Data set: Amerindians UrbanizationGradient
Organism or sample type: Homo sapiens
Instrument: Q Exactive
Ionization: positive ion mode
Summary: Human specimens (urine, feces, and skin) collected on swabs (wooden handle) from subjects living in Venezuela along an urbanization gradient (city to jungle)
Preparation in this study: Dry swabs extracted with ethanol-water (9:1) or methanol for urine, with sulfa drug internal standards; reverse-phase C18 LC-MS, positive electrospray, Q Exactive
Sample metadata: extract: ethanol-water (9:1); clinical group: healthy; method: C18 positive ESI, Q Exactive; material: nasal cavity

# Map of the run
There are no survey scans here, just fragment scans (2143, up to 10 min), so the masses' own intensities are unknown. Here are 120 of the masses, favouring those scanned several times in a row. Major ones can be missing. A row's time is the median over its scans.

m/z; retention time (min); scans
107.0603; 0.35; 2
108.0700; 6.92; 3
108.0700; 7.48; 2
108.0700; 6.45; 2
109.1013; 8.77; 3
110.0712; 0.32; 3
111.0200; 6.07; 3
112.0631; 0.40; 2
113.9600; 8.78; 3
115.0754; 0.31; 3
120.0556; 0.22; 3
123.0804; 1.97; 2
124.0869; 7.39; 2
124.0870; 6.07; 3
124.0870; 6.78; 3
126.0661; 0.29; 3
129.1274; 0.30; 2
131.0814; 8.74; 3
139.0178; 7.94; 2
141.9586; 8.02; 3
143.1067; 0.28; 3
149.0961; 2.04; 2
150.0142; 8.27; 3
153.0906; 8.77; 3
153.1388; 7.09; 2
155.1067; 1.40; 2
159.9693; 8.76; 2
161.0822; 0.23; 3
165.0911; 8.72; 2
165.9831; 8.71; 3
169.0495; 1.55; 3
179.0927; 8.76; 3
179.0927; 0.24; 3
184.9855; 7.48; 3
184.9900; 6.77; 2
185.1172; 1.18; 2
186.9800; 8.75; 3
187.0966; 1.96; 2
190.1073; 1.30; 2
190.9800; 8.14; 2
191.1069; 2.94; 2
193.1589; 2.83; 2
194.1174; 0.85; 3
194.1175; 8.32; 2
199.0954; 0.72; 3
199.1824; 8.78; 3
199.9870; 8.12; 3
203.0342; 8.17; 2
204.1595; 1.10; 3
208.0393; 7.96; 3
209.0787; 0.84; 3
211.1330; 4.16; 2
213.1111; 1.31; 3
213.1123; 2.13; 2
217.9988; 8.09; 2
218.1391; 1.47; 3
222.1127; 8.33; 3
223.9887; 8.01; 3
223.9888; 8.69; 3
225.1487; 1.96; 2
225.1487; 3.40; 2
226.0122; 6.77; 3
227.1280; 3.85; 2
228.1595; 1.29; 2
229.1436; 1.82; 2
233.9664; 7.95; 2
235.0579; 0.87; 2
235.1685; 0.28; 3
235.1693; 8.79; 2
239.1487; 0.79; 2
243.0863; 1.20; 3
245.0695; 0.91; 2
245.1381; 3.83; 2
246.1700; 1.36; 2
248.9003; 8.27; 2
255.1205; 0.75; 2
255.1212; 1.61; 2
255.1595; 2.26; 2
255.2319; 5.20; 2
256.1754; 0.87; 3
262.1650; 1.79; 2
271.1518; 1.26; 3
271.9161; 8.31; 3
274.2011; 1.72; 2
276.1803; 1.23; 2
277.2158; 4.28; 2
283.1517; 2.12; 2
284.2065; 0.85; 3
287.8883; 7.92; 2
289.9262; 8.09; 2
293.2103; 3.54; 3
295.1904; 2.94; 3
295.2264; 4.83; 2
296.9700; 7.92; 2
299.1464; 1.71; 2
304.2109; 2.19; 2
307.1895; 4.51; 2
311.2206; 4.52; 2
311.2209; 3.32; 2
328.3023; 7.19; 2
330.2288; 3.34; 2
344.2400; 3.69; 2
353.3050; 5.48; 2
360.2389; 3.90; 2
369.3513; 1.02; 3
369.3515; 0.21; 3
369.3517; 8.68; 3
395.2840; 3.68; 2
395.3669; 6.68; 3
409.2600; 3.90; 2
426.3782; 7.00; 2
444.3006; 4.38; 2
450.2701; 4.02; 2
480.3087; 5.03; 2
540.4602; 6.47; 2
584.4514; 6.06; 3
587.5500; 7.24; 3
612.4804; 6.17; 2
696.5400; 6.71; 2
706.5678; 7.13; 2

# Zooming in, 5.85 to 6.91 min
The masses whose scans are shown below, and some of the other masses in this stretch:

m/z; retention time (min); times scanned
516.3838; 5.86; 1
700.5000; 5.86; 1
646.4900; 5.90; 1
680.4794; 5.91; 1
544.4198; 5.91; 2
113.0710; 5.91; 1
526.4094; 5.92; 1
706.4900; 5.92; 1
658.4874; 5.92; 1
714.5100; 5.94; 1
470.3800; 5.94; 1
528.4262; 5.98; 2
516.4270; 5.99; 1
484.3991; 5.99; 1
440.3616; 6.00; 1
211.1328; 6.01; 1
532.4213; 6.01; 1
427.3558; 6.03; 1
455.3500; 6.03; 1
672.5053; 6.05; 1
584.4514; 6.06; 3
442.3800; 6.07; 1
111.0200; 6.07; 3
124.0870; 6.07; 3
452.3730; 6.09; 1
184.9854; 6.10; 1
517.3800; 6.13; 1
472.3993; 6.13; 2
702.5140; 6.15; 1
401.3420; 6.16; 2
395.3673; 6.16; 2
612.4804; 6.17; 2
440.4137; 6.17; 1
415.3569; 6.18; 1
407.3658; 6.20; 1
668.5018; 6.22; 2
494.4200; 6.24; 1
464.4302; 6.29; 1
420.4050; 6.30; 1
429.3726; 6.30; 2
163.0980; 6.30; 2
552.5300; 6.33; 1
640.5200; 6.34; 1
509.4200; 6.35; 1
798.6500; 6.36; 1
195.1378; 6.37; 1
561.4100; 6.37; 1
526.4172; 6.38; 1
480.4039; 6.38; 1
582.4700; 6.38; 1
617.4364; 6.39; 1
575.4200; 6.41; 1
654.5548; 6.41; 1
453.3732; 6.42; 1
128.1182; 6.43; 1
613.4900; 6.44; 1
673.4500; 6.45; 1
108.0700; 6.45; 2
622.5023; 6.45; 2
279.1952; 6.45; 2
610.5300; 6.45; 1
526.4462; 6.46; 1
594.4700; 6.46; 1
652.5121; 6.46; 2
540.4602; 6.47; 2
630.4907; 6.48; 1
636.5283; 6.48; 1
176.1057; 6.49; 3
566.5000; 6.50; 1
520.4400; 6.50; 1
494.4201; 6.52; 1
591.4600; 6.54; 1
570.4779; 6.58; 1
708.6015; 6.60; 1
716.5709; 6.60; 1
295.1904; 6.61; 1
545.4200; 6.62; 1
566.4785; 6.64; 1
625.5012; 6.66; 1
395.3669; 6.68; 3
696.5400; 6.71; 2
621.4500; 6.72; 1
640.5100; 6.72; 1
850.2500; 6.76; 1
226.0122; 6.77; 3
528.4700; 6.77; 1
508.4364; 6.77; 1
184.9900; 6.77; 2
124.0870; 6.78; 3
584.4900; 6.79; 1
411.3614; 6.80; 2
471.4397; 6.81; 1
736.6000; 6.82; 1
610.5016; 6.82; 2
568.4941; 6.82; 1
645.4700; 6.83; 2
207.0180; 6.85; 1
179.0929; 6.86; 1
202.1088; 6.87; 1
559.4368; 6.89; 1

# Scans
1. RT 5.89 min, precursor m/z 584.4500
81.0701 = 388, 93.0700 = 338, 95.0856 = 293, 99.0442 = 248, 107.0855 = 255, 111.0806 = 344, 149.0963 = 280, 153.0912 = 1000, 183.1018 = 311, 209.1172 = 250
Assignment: Likely formula C33H58O7 ([M+NH4]+, ion C33H62NO7+).
Assigned peaks: 81.0701 = C6H9+; 93.0700 = C7H9+; 95.0856 = C7H11+; 99.0442 = C5H7O2+; 107.0855 = C8H11+; 111.0806 = C7H11O+; 149.0963 = C10H13O+; 153.0912 = C9H13O2+; 183.1018 = C10H15O3+; 209.1172 = C12H17O3+

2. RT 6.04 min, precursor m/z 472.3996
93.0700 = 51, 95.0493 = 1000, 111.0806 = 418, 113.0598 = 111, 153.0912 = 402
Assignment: Likely formula C27H50O5 ([M+NH4]+, ion C27H54NO5+). This scan alone may not settle the call.
Assigned peaks: 93.0700 = C7H9+; 95.0493 = C6H7O+; 111.0806 = C7H11O+; 113.0598 = C6H9O2+; 153.0912 = C9H13O2+

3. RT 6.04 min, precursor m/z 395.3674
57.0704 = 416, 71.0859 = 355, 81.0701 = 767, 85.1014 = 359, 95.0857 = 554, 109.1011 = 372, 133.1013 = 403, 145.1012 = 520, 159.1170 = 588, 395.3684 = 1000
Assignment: Likely formula C29H50O2 ([M+H-2H2O]+, ion C29H47+). Class: Steroids and steroid derivatives.
Assigned peaks: 57.0704 = C4H9+; 71.0859 = C5H11+; 81.0701 = C6H9+; 85.1014 = C6H13+; 95.0857 = C7H11+; 109.1011 = C8H13+; 145.1012 = C11H13+; 159.1170 = C12H15+; 395.3684 = C29H47+ (precursor)

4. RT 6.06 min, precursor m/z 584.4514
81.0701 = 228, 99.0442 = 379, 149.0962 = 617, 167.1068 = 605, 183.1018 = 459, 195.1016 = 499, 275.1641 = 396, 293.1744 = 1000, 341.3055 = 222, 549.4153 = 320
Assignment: Tentative composition C33H62NO7+.
Assigned peaks: 81.0701 = C6H9+; 99.0442 = C5H7O2+; 149.0962 = C10H13O+; 167.1068 = C10H15O2+; 183.1018 = C10H15O3+; 195.1016 = C11H15O3+; 275.1641 = C17H23O3+; 293.1744 = C17H25O4+; 341.3055 = C21H41O3+; 549.4153 = C33H57O6+ loss of H2O + NH3

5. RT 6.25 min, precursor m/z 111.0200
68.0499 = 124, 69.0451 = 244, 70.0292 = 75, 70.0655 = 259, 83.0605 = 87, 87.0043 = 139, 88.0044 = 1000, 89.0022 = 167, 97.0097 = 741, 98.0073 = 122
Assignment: No annotation.

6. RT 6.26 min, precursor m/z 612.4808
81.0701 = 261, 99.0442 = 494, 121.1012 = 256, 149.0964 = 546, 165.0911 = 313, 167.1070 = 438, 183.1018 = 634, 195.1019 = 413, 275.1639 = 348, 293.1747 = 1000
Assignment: Tentative composition C35H66NO7+.
Assigned peaks: 81.0701 = C6H9+; 99.0442 = C5H7O2+; 149.0964 = C10H13O+; 165.0911 = C10H13O2+; 167.1070 = C10H15O2+; 183.1018 = C10H15O3+; 195.1019 = C11H15O3+; 275.1639 = C17H23O3+; 293.1747 = C17H25O4+

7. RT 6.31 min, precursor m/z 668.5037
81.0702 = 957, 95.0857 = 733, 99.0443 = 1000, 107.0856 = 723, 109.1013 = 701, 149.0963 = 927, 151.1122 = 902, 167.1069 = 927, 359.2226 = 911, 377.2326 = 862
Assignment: Tentative composition C36H71NNaO8+. Another ion of the same compound would help confirm this.
Assigned peaks: 81.0702 = C6H9+; 95.0857 = C7H11+; 99.0443 = C5H7O2+; 107.0856 = C8H11+; 109.1013 = C8H13+; 149.0963 = C10H13O+; 151.1122 = C10H15O+; 167.1069 = C10H15O2+; 359.2226 = C22H31O4+

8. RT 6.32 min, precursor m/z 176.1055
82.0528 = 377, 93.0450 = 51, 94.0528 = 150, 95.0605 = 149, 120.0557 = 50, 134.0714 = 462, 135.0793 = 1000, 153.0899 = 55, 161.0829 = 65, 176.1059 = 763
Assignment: Unassigned.

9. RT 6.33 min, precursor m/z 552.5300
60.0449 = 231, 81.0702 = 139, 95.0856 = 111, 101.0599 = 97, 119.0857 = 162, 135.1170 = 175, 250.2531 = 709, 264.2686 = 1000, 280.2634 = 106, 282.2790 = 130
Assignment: Low-mass fragments fit 135.1170 C10H15+, 119.0857 C9H11+, 95.0856 C7H11+, 81.0702 C6H9+, 60.0449 C2H6NO+.

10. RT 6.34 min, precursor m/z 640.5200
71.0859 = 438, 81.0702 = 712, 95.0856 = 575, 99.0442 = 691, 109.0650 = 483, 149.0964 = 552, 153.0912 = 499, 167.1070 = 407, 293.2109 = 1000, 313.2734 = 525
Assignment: Low-mass fragments fit 149.0964 C10H13O+, 95.0856 C7H11+, 81.0702 C6H9+, 71.0859 C5H11+.

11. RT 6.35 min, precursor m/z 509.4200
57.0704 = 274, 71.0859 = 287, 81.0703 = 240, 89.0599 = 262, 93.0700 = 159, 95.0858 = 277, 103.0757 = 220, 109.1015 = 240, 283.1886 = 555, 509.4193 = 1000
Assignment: Low-mass fragments fit 109.1015 C8H13+, 103.0757 C5H11O2+, 95.0858 C7H11+, 93.0700 C7H9+, 89.0599 C4H9O2+, 81.0703 C6H9+, 71.0859 C5H11+, 57.0704 C4H9+. Often a marker: 89.0599 (polyethylene glycol unit); isomers are possible.

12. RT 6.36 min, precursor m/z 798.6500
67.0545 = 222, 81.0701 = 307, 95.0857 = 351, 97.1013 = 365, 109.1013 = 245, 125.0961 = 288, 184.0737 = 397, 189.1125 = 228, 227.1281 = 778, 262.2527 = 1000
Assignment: Low-mass fragments fit 109.1013 C8H13+, 97.1013 C7H13+, 95.0857 C7H11+, 81.0701 C6H9+, 67.0545 C5H7+.

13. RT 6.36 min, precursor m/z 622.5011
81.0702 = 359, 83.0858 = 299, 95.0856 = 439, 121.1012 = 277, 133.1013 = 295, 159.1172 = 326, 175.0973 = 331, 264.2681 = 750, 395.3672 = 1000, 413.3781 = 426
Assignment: Tentative formulas, best first: C37H68NO6+ 0.19. Low-mass fragments fit 159.1172 C12H15+, 95.0856 C7H11+, 83.0858 C6H11+, 81.0702 C6H9+.

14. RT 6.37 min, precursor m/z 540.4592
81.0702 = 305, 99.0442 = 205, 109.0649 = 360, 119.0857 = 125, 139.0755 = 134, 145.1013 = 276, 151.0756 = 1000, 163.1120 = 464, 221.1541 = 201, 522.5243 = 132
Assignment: Tentative formulas, best first: C32H62NO5+ 0.37. Low-mass fragments fit 145.1013 C11H13+, 119.0857 C9H11+, 81.0702 C6H9+.

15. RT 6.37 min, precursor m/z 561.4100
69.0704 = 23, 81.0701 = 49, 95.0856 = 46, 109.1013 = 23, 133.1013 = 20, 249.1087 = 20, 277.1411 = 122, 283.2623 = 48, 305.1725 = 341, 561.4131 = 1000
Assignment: Tentative composition C32H58NaO6+. This scan alone may not settle the call.
Assigned peaks: 69.0704 = C5H9+; 81.0701 = C6H9+; 95.0856 = C7H11+; 109.1013 = C8H13+; 249.1087 = C12H18NaO4+; 277.1411 = C14H22NaO4+; 283.2623 = C18H35O2+; 305.1725 = C16H26NaO4+; 561.4131 = C32H58NaO6+ (precursor)

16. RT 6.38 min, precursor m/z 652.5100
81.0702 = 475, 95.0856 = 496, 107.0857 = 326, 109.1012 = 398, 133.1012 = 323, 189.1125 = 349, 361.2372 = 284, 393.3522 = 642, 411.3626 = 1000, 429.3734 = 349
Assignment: Low-mass fragments fit 109.1012 C8H13+, 107.0857 C8H11+, 95.0856 C7H11+, 81.0702 C6H9+.

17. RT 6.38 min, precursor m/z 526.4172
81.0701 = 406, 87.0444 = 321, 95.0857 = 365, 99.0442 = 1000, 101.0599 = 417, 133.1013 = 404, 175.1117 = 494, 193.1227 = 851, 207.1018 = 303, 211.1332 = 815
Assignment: Low-mass fragments fit 95.0857 C7H11+, 87.0444 C4H7O2+, 81.0701 C6H9+.

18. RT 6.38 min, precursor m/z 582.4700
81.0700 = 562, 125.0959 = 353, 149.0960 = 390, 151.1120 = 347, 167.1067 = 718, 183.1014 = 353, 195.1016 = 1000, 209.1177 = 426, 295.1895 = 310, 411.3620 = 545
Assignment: Tentative formulas, best first: C34H64NO6+ 0.20. Low-mass fragments fit 81.0700 C6H9+.

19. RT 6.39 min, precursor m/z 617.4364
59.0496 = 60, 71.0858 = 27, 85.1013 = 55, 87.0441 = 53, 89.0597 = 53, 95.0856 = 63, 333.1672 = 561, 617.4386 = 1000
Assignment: Tentative composition C35H62NaO7+. This scan alone may not settle the call.
Assigned peaks: 59.0496 = C3H7O+; 71.0858 = C5H11+; 85.1013 = C6H13+; 87.0441 = C4H7O2+; 95.0856 = C7H11+; 333.1672 = C17H26NaO5+; 617.4386 = C35H62NaO7+ (precursor)

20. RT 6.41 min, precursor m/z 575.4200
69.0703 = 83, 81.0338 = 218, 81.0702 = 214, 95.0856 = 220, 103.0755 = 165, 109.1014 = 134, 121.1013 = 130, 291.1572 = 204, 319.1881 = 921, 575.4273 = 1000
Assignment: Low-mass fragments fit 109.1014 C8H13+, 95.0856 C7H11+, 81.0702 C6H9+, 81.0338 C5H5O+, 69.0703 C5H9+.

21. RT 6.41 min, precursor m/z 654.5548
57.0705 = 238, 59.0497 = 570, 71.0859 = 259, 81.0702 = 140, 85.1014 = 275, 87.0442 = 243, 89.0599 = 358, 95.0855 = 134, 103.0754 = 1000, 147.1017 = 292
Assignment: Likely formula C35H72O9 ([M+NH4]+, ion C35H76NO9+). This scan alone may not settle the call.
Assigned peaks: 57.0705 = C4H9+; 59.0497 = C3H7O+; 71.0859 = C5H11+; 81.0702 = C6H9+; 85.1014 = C6H13+; 87.0442 = C4H7O2+; 95.0855 = C7H11+; 103.0754 = C5H11O2+; 147.1017 = C7H15O3+
Possible structures for C35H72O9 [M+NH4]+ (probability): CCCCCCCCCCCCCCCCCCOCCOCCOCCOCCOCCOCCOCCOCCOC (30%); not listed (70%)

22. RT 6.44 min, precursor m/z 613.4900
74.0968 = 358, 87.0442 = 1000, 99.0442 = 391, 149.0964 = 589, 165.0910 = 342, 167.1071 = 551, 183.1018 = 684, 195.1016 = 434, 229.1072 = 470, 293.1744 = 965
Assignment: Low-mass fragments fit 87.0442 C4H7O2+, 74.0968 C4H12N+.

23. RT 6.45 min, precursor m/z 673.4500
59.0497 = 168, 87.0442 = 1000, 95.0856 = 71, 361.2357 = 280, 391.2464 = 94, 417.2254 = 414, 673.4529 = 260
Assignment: Low-mass fragments fit 95.0856 C7H11+, 87.0442 C4H7O2+, 59.0497 C3H7O+.

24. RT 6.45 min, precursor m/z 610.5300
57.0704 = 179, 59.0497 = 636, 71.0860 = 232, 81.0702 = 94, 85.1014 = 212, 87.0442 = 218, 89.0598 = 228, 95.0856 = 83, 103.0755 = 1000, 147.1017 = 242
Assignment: Tentative formulas, best first: C39H68N3O2+ 0.17; C37H73NO3P+ 0.09. Low-mass fragments fit 95.0856 C7H11+, 89.0598 C4H9O2+, 87.0442 C4H7O2+, 85.1014 C6H13+, 81.0702 C6H9+, 71.0860 C5H11+, 59.0497 C3H7O+, 57.0704 C4H9+. Often a marker: 89.0598 (polyethylene glycol unit); isomers are possible.

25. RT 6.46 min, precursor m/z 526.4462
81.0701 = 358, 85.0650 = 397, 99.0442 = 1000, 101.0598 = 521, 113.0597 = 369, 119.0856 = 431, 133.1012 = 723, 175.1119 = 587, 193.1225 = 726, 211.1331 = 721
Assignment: Tentative formulas, best first: C31H60NO5+ 0.86. Under C31H60NO5+: fragment formulas: 211.1331 C12H19O3+, 193.1225 C12H17O2+, 175.1119 C12H15O+, 119.0856 C9H11+, 113.0597 C6H9O2+, 101.0598 C5H9O2+, 99.0442 C5H7O2+, 85.0650 C5H9O+, 81.0701 C6H9+.

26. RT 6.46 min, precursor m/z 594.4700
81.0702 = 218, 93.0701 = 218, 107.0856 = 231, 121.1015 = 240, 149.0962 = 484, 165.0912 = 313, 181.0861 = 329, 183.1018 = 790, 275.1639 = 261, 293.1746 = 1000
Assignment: Tentative composition C35H64NO6+. This scan alone may not settle the call.
Assigned peaks: 81.0702 = C6H9+; 93.0701 = C7H9+; 107.0856 = C8H11+; 149.0962 = C10H13O+; 165.0912 = C10H13O2+; 181.0861 = C10H13O3+; 183.1018 = C10H15O3+; 275.1639 = C17H23O3+; 293.1746 = C17H25O4+

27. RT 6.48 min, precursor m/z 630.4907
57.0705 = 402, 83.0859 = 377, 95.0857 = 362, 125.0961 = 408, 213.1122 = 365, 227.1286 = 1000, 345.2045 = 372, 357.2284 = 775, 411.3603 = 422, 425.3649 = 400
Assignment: Tentative formulas, best first: C35H68NO8+ 0.15. Low-mass fragments fit 95.0857 C7H11+, 83.0859 C6H11+, 57.0705 C4H9+.

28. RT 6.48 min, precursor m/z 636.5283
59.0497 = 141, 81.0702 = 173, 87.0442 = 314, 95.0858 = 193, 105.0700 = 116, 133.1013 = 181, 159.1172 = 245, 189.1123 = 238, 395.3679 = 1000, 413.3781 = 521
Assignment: Low-mass fragments fit 159.1172 C12H15+, 105.0700 C8H9+, 95.0858 C7H11+, 87.0442 C4H7O2+, 81.0702 C6H9+, 59.0497 C3H7O+.

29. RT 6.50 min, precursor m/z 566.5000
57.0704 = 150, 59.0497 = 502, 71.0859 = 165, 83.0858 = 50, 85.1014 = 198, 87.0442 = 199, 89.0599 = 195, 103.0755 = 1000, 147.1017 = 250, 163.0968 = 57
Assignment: Tentative composition C31H68NO7+.
Assigned peaks: 57.0704 = C4H9+; 59.0497 = C3H7O+; 71.0859 = C5H11+; 83.0858 = C6H11+; 85.1014 = C6H13+; 87.0442 = C4H7O2+; 103.0755 = C5H11O2+; 147.1017 = C7H15O3+; 163.0968 = C7H15O4+
Possible structures for C31H64O7 [M+NH4]+ (probability): CCCCCCCCCCCCCCCCCCOCCOCCOCCOCCOCCOCCOC (28%); not listed (72%)

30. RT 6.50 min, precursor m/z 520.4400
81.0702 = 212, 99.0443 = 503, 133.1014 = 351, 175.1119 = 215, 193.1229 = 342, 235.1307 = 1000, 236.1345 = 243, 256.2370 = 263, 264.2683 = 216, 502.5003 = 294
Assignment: Low-mass fragments fit 99.0443 C5H7O2+, 81.0702 C6H9+.

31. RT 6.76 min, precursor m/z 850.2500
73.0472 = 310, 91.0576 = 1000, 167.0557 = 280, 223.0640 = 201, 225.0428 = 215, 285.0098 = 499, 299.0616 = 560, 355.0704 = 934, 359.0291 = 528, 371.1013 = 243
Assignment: Reads as siloxane background ion.

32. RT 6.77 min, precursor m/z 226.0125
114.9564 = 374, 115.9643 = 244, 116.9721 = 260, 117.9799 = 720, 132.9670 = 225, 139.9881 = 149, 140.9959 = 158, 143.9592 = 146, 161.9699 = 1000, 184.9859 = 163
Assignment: Reads as inorganic or metal-containing ion.

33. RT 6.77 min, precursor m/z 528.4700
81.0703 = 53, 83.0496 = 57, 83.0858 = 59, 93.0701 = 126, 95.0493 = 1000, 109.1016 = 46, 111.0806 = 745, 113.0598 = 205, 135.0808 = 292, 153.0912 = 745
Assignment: Low-mass fragments fit 135.0808 C9H11O+, 93.0701 C7H9+, 83.0858 C6H11+, 83.0496 C5H7O+, 81.0703 C6H9+.

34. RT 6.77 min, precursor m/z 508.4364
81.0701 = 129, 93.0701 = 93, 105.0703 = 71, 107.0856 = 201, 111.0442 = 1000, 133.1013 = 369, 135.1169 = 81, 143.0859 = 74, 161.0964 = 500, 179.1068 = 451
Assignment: Likely formula C31H54O4 ([M+NH4]+, ion C31H58NO4+).
Assigned peaks: 81.0701 = C6H9+; 93.0701 = C7H9+; 105.0703 = C8H9+; 107.0856 = C8H11+; 111.0442 = C6H7O2+; 135.1169 = C10H15+; 143.0859 = C11H11+; 161.0964 = C11H13O+; 179.1068 = C11H15O2+

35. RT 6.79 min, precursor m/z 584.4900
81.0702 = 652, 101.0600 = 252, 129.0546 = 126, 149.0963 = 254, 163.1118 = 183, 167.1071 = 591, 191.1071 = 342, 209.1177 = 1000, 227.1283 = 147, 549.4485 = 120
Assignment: Tentative formulas, best first: C34H66NO6+ 0.81. Top candidate: [M+NH4]+ of C34H62O6. Under C34H66NO6+: assigned product ions: 227.1283 C12H19O4+, 209.1177 C12H17O3+, 191.1071 C12H15O2+, 167.1071 C10H15O2+, 163.1118 C11H15O+, 149.0963 C10H13O+, 129.0546 C6H9O3+, 101.0600 C5H9O2+, 81.0702 C6H9+.

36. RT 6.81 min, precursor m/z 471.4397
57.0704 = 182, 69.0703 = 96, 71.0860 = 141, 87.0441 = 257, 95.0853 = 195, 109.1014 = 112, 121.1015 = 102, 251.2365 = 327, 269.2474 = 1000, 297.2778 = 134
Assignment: Tentative formulas, best first: C29H59O4+ 0.85. Top candidate: [M+H]+ of C29H58O4. Under C29H59O4+: assigned product ions: 297.2778 C19H37O2+, 269.2474 C17H33O2+, 251.2365 C17H31O+, 109.1014 C8H13+, 95.0853 C7H11+, 87.0441 C4H7O2+, 71.0860 C5H11+, 69.0703 C5H9+, 57.0704 C4H9+.

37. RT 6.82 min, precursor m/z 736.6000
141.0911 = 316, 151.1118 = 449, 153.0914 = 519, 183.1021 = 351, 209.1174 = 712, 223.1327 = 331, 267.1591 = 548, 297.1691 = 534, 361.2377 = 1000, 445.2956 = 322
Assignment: Tentative formulas, best first: C44H83NO5P+ 0.24.

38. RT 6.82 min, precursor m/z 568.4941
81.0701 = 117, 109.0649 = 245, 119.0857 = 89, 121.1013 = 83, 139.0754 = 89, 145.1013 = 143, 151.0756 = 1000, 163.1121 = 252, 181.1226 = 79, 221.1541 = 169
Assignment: Tentative formulas, best first: C34H66NO5+ 0.88. Top candidate: [M+NH4]+ of C34H62O5. Under C34H66NO5+: assigned product ions: 221.1541 C14H21O2+, 181.1226 C11H17O2+, 163.1121 C11H15O+, 151.0756 C9H11O2+, 145.1013 C11H13+, 139.0754 C8H11O2+, 119.0857 C9H11+, 109.0649 C7H9O+, 81.0701 C6H9+.

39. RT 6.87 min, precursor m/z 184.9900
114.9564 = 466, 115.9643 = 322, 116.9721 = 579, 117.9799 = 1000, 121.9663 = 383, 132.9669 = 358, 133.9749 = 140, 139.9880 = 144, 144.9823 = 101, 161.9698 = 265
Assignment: Reads as inorganic or metal-containing ion.

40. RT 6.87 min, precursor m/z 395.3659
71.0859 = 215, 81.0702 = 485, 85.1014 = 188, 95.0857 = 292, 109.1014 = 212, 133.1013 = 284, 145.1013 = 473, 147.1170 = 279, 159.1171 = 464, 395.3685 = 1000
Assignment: Likely formula C29H50O2 ([M+H-2H2O]+, ion C29H47+). Class: Steroids and steroid derivatives.
Assigned peaks: 71.0859 = C5H11+; 81.0702 = C6H9+; 85.1014 = C6H13+; 95.0857 = C7H11+; 109.1014 = C8H13+; 145.1013 = C11H13+; 147.1170 = C11H15+; 159.1171 = C12H15+; 395.3685 = C29H47+ (precursor)

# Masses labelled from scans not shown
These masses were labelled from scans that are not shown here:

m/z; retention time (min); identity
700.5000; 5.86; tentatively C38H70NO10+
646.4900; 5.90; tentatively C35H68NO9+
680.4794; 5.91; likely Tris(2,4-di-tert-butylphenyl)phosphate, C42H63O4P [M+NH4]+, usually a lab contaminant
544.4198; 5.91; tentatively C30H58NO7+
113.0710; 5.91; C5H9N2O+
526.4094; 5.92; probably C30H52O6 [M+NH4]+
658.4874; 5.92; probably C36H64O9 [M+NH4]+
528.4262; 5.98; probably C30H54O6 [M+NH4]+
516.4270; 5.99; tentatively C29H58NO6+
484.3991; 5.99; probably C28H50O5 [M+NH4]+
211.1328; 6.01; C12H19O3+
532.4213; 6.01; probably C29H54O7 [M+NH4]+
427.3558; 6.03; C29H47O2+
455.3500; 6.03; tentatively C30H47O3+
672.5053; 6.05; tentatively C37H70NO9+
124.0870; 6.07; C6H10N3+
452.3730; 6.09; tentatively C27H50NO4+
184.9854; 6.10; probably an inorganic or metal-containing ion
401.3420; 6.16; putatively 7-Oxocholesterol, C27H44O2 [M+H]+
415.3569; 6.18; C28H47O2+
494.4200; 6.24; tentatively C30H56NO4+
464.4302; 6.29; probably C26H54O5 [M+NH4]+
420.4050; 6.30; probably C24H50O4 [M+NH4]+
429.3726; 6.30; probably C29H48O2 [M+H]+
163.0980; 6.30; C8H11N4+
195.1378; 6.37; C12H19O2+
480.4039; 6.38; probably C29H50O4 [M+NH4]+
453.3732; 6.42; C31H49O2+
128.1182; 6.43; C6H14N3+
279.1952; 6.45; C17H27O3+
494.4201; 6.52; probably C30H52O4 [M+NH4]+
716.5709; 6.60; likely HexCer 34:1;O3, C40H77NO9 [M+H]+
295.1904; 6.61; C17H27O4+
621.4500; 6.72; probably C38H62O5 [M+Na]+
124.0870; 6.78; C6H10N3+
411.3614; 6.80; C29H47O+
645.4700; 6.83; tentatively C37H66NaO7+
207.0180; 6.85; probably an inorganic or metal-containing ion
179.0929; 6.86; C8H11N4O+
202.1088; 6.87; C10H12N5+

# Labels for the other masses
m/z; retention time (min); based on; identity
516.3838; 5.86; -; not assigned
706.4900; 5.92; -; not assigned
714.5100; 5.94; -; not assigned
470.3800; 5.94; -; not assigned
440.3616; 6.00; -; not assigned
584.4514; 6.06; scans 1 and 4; probably C33H58O7 [M+NH4]+
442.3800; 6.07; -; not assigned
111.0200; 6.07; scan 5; not assigned
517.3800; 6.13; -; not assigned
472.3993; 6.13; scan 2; probably C27H50O5 [M+NH4]+
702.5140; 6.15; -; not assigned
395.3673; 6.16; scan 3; probably C29H50O2 [M+H-2H2O]+
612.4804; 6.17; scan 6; tentatively C35H66NO7+
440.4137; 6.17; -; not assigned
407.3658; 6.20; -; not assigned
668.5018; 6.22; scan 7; tentatively C36H71NNaO8+
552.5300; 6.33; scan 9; not assigned
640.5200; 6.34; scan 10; not assigned
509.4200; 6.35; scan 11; not assigned
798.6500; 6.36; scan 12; not assigned
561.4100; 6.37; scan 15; tentatively C32H58NaO6+
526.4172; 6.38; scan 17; not assigned
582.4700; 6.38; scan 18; not assigned
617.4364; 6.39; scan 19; tentatively C35H62NaO7+
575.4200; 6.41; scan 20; not assigned
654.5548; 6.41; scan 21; probably C35H72O9 [M+NH4]+, in a PEG-type series, so probably a contaminant
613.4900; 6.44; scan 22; not assigned
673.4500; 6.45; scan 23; not assigned
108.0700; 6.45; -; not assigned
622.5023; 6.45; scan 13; not assigned
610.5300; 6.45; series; probably an ethoxylated polymer, one of a series 44.026 Da apart in neutral mass
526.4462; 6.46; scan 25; not assigned
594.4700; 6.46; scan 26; tentatively C35H64NO6+
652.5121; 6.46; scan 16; not assigned
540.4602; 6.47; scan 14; not assigned
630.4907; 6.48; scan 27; not assigned
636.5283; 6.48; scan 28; not assigned
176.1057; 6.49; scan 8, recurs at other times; not assigned (perhaps background, or a peak's tail)
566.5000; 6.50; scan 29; tentatively C31H68NO7+, in a PEG-type series, so probably a contaminant
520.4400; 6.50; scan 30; not assigned
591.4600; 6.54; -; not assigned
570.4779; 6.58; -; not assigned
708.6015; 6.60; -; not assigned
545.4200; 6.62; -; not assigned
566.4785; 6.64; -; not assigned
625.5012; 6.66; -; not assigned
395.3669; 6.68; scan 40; probably C29H50O2 [M+H-2H2O]+
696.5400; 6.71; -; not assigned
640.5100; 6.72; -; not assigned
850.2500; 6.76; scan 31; probably a siloxane background ion
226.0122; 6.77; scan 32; probably an inorganic or metal-containing ion
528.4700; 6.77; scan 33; not assigned
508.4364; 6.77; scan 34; probably C31H54O4 [M+NH4]+
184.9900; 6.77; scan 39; probably an inorganic or metal-containing ion
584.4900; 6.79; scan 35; not assigned
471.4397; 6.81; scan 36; not assigned
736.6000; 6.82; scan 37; not assigned
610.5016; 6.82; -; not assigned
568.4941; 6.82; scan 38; not assigned
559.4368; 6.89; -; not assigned